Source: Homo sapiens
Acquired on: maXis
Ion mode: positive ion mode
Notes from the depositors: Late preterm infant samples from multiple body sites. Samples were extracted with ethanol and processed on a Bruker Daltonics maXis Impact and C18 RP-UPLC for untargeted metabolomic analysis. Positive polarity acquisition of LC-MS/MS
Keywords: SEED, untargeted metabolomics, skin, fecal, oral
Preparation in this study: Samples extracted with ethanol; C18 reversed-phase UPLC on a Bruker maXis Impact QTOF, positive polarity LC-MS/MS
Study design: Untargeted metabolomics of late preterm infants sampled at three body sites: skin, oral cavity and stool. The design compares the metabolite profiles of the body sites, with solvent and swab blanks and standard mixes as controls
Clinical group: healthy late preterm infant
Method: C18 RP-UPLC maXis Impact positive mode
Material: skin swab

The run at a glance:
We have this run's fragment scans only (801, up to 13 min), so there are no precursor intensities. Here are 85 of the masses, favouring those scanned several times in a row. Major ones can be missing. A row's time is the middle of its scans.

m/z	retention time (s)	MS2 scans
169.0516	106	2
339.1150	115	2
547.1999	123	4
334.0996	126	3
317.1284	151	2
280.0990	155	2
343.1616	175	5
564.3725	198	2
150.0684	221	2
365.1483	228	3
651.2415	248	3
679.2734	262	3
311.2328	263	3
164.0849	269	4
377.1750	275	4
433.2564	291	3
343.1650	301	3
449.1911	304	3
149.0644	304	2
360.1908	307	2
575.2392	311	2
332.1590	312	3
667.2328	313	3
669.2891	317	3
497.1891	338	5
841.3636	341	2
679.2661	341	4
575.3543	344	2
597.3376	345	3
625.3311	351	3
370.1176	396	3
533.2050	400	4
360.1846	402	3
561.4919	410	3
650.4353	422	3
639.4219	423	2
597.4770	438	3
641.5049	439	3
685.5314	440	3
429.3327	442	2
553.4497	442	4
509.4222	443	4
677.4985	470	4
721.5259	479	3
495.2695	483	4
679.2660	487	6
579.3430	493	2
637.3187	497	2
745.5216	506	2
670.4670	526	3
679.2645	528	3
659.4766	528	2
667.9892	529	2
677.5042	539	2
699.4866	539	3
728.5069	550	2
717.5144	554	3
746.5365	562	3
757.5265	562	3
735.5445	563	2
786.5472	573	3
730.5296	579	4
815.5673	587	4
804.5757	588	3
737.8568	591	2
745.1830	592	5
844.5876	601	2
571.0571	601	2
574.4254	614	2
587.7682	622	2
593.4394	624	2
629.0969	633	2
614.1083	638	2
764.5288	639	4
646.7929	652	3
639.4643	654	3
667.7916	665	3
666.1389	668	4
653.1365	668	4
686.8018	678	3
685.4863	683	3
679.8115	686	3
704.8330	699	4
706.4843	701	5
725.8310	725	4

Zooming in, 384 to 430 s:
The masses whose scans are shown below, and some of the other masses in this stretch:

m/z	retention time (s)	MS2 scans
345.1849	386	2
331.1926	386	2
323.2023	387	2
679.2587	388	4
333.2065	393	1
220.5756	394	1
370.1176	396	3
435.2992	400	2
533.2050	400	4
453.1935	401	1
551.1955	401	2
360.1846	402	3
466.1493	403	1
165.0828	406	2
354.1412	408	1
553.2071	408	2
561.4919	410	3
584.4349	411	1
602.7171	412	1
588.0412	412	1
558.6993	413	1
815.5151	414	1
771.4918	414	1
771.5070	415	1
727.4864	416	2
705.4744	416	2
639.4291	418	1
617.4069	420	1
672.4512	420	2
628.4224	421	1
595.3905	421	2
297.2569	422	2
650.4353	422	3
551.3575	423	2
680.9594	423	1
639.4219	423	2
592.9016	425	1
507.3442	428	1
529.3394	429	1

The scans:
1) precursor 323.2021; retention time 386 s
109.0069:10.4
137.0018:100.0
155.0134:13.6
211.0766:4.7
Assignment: [M+H]+ of C15H31O5P, probably butyl 3-dibutoxyphosphorylpropanoate, CCCCOC(=O)CCP(=O)(OCCCC)OCCCC. Confidence 0.72. Likely class: Organic phosphonic acids and derivatives.
Structure candidates for C15H31O5P [M+H]+, most likely first: butyl 3-dibutoxyphosphorylpropanoate, CCCCOC(=O)CCP(=O)(OCCCC)OCCCC 0.72; other 0.28
Peaks: 109.0069 = C2H6O3P+; 137.0018 = C3H6O4P+

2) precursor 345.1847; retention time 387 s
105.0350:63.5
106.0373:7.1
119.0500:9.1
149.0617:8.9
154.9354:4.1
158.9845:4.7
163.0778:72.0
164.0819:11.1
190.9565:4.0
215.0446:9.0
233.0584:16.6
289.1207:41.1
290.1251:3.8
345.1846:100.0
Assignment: Appears at about the same time as scan 1, and together they fit one molecule, C15H31O5P, as [M+H]+ there and [M+Na]+ here. That would make the ion C15H31NaO5P+.
Structure candidates for C15H31O5P [M+Na]+, most likely first: butyl 3-dibutoxyphosphorylpropanoate, CCCCOC(=O)CCP(=O)(OCCCC)OCCCC 0.29; butyl 2-dibutoxyphosphorylpropanoate, CCCCOC(=O)C(C)P(=O)(OCCCC)OCCCC 0.04; other 0.67
Peaks: 105.0350 = C7H5O+; 119.0500 = C8H7O+; 149.0617 = C9H9O2+; 215.0446 = C7H13NaO4P+; 289.1207 = C11H23NaO5P+ loss of C4H8; 345.1846 = C15H31NaO5P+ (precursor)

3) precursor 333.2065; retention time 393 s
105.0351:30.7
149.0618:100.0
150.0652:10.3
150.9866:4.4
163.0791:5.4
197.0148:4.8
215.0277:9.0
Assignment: Likely formula C18H30O4 ([M+Na]+, ion C18H30NaO4+). This ion alone may not settle the call. Confidence 0.72.
Peaks: 105.0351 = C7H5O+; 149.0618 = C9H9O2+

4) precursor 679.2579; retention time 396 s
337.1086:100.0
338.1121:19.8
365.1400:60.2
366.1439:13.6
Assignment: Ion formula probably C38H40NaO10+. This ion alone may not settle the call. Confidence 0.59.

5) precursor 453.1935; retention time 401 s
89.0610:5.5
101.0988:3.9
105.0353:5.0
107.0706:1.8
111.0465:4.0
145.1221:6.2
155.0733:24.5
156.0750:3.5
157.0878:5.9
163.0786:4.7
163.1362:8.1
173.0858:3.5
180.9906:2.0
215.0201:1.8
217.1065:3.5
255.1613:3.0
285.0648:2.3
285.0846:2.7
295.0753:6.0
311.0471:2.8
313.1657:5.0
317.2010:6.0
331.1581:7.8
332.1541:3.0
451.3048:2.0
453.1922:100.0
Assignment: Ion formula probably C24H30NaO7+. A better scan would help confirm this.

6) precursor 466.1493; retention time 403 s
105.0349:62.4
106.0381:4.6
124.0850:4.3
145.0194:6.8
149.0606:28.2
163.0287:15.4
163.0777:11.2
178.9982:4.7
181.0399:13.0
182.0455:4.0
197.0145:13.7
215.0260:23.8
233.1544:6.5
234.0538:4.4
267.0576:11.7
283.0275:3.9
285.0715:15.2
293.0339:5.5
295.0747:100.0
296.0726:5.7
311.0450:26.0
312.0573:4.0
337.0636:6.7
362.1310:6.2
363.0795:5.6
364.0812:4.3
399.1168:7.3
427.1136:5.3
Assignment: Formula candidates: C17H28N3O10S+ 0.11. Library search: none.

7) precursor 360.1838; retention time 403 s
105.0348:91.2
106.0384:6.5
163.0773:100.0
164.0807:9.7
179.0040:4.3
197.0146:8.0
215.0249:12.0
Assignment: Ion formula probably C20H26NO5+. This ion alone may not settle the call. Confidence 0.71.
Peaks: 105.0348 = C7H5O+; 163.0773 = C10H11O2+

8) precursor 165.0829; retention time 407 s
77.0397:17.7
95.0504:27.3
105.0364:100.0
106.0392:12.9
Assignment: Ion formula probably C10H11O2+. What was isolated is the M+2 isotope of that ion.

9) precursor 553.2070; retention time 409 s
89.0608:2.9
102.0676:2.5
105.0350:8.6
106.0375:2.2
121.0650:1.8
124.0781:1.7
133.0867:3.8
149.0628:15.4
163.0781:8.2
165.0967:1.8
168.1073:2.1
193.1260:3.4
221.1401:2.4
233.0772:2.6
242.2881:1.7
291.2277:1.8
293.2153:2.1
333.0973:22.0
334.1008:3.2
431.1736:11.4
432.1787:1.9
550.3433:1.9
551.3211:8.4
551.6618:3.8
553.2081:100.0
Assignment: Likely formula C28H34O10 ([M+Na]+, ion C28H34NaO10+). A better scan would help confirm this. Confidence 0.70.
Structure candidates for C28H34O10 [M+Na]+, most likely first: bis[2-(2-benzoyloxyethoxy)ethyl] hexanedioate, O=C(CCCCC(=O)OCCOCCOC(=O)c1ccccc1)OCCOCCOC(=O)c1ccccc1 0.26; other 0.74
Peaks: 89.0608 = C4H9O2+; 105.0350 = C7H5O+; 121.0650 = C8H9O+; 133.0867 = C6H13O3+; 221.1401 = C10H21O5+; 233.0772 = C11H14NaO4+; 553.2081 = C28H34NaO10+ (precursor)

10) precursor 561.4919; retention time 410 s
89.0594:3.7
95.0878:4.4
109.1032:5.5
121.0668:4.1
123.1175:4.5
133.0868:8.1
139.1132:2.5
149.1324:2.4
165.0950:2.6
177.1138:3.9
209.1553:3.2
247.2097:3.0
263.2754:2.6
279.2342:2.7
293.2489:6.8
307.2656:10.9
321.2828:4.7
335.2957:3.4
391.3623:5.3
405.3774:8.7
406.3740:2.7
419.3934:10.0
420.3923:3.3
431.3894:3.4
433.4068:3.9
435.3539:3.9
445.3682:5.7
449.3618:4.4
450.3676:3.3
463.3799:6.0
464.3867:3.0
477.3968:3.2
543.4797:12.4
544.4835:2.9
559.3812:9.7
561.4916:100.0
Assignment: The ion is C36H65O4+. Confidence 1.00.
Peaks: 109.1032 = C8H13+; 121.0668 = C8H9O+; 123.1175 = C9H15+; 139.1132 = C9H15O+; 149.1324 = C11H17+; 209.1553 = C13H21O2+; 263.2754 = C19H35+; 279.2342 = C18H31O2+; 293.2489 = C19H33O2+; 307.2656 = C20H35O2+; 321.2828 = C21H37O2+; 335.2957 = C22H39O2+; 391.3623 = C26H47O2+; 405.3774 = C27H49O2+; 419.3934 = C28H51O2+; 431.3894 = C29H51O2+; 433.4068 = C29H53O2+; 445.3682 = C29H49O3+; 449.3618 = C28H49O4+; 463.3799 = C29H51O4+ loss of C7H14; 477.3968 = C30H53O4+ loss of C6H12; 543.4797 = C36H63O3+ loss of H2O; 561.4916 = C36H65O4+ (precursor)

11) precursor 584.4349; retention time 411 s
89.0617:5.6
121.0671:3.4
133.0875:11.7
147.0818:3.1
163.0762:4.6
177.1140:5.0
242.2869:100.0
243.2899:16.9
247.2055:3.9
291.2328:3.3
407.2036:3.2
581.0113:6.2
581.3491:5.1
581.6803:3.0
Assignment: Small ions: 89.0617 C4H9O2+. Formula candidates: C36H58NO5+ 0.15. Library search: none.

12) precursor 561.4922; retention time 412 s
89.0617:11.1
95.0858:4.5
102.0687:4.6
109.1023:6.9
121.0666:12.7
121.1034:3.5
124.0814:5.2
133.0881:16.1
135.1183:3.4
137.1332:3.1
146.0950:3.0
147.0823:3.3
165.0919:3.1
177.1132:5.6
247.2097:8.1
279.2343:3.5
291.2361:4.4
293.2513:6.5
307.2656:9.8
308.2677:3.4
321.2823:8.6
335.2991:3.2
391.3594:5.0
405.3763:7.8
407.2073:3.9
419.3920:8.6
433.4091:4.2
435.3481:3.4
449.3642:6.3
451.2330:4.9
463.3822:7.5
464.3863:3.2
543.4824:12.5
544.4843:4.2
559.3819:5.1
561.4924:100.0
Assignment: The ion is C36H65O4+. Confidence 0.99.
Peaks: 95.0858 = C7H11+; 109.1023 = C8H13+; 121.0666 = C8H9O+; 135.1183 = C10H15+; 137.1332 = C10H17+; 147.0823 = C10H11O+; 165.0919 = C10H13O2+; 279.2343 = C18H31O2+; 293.2513 = C19H33O2+; 307.2656 = C20H35O2+; 321.2823 = C21H37O2+; 335.2991 = C22H39O2+; 391.3594 = C26H47O2+; 405.3763 = C27H49O2+; 419.3920 = C28H51O2+; 433.4091 = C29H53O2+; 435.3481 = C27H47O4+; 449.3642 = C28H49O4+; 463.3822 = C29H51O4+ loss of C7H14; 543.4824 = C36H63O3+ loss of H2O; 561.4924 = C36H65O4+ (precursor)

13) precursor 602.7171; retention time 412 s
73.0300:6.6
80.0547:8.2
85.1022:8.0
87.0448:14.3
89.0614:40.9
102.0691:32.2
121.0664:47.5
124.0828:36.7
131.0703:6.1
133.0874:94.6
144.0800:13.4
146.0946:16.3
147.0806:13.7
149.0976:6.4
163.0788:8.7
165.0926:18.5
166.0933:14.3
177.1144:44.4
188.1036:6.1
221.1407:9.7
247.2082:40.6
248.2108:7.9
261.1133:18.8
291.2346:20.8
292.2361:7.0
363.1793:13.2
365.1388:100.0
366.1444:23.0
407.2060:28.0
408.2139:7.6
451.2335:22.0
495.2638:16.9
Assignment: Small ions: 89.0614 C4H9O2+, 87.0448 C4H7O2+, 85.1022 C6H13+, 73.0300 C3H5O2+. No formula scored well. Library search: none.

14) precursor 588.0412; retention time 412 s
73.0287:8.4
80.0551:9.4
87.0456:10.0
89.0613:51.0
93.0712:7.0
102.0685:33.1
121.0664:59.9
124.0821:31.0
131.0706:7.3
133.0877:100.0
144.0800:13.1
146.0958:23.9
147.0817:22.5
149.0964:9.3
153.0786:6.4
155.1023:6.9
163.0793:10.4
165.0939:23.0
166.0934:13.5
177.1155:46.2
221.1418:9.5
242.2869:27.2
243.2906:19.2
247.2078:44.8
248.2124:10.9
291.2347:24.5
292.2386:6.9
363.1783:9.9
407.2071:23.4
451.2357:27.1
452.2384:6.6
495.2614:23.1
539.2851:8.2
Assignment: Small ions: 93.0712 C7H9+, 89.0613 C4H9O2+, 87.0456 C4H7O2+, 73.0287 C3H5O2+. No formula scored well. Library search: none.

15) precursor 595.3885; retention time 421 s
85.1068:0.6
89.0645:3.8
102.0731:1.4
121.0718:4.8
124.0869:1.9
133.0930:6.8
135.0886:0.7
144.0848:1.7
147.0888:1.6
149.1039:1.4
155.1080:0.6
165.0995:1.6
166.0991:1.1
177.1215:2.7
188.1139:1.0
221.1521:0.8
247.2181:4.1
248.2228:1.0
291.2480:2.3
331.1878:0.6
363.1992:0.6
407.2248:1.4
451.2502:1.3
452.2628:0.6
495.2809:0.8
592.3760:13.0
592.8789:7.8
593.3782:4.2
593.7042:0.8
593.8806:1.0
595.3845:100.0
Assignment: Ion formula probably C31H56NaO9+. A better scan would help confirm this.

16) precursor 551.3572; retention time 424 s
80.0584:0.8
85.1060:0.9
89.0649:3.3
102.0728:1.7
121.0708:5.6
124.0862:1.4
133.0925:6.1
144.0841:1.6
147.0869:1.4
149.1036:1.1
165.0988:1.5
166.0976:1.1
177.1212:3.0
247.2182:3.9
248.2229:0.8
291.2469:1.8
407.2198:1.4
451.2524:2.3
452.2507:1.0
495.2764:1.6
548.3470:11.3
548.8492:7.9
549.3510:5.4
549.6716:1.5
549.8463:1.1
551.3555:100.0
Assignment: Ion formula probably C29H52NaO8+. This ion alone may not settle the call.

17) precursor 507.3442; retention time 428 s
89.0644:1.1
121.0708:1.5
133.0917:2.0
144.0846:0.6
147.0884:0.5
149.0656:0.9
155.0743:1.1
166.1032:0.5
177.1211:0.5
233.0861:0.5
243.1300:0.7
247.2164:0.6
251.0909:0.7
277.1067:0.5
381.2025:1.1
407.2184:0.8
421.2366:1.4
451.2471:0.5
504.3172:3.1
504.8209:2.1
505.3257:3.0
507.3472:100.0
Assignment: Ion formula probably C26H52O7P+. This ion alone may not settle the call.

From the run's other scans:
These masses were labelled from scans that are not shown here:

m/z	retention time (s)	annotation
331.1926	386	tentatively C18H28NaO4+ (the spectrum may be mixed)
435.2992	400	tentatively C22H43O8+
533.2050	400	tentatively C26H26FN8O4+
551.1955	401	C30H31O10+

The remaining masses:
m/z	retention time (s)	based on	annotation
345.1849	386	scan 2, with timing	probably [M+Na]+ of the molecule that gives 323.2023 (likely butyl 3-dibutoxyphosphorylpropanoate), usually a lab contaminant
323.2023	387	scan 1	likely butyl 3-dibutoxyphosphorylpropanoate, C15H31O5P [M+H]+, usually a lab contaminant
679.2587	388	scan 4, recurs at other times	tentatively C38H40NaO10+ (perhaps background, or a peak's tail)
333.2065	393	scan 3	probably C18H30O4 [M+Na]+
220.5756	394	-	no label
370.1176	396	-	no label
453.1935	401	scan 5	tentatively C24H30NaO7+
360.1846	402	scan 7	tentatively C20H26NO5+
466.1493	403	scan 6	no label
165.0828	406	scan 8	perhaps an isotope peak of C10H11O2+
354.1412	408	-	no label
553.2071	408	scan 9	probably C28H34O10 [M+Na]+
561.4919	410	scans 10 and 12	C36H65O4+
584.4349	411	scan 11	no label
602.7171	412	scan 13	no label
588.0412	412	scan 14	no label
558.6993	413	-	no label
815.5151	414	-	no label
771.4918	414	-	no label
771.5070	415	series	likely an ethoxylated polymer, one of a series with steps of C2H4O
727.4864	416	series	likely an ethoxylated polymer, one of a series with steps of C2H4O
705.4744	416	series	likely an ethoxylated polymer, one of a series with steps of C2H4O
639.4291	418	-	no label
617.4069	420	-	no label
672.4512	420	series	likely an ethoxylated polymer, one of a series with steps of C2H4O
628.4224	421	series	likely an ethoxylated polymer, one of a series with steps of C2H4O
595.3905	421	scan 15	tentatively C31H56NaO9+
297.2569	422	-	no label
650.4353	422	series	likely an ethoxylated polymer, one of a series with steps of C2H4O
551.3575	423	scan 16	tentatively C29H52NaO8+
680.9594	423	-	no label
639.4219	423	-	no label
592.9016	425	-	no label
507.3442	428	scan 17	tentatively C26H52O7P+
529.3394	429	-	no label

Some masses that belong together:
- At 387 s, 2 masses probably come from one molecule, likely butyl 3-dibutoxyphosphorylpropanoate (C15H31O5P), usually a lab contaminant: 323.2023 [M+H]+ and 345.1849 [M+Na]+.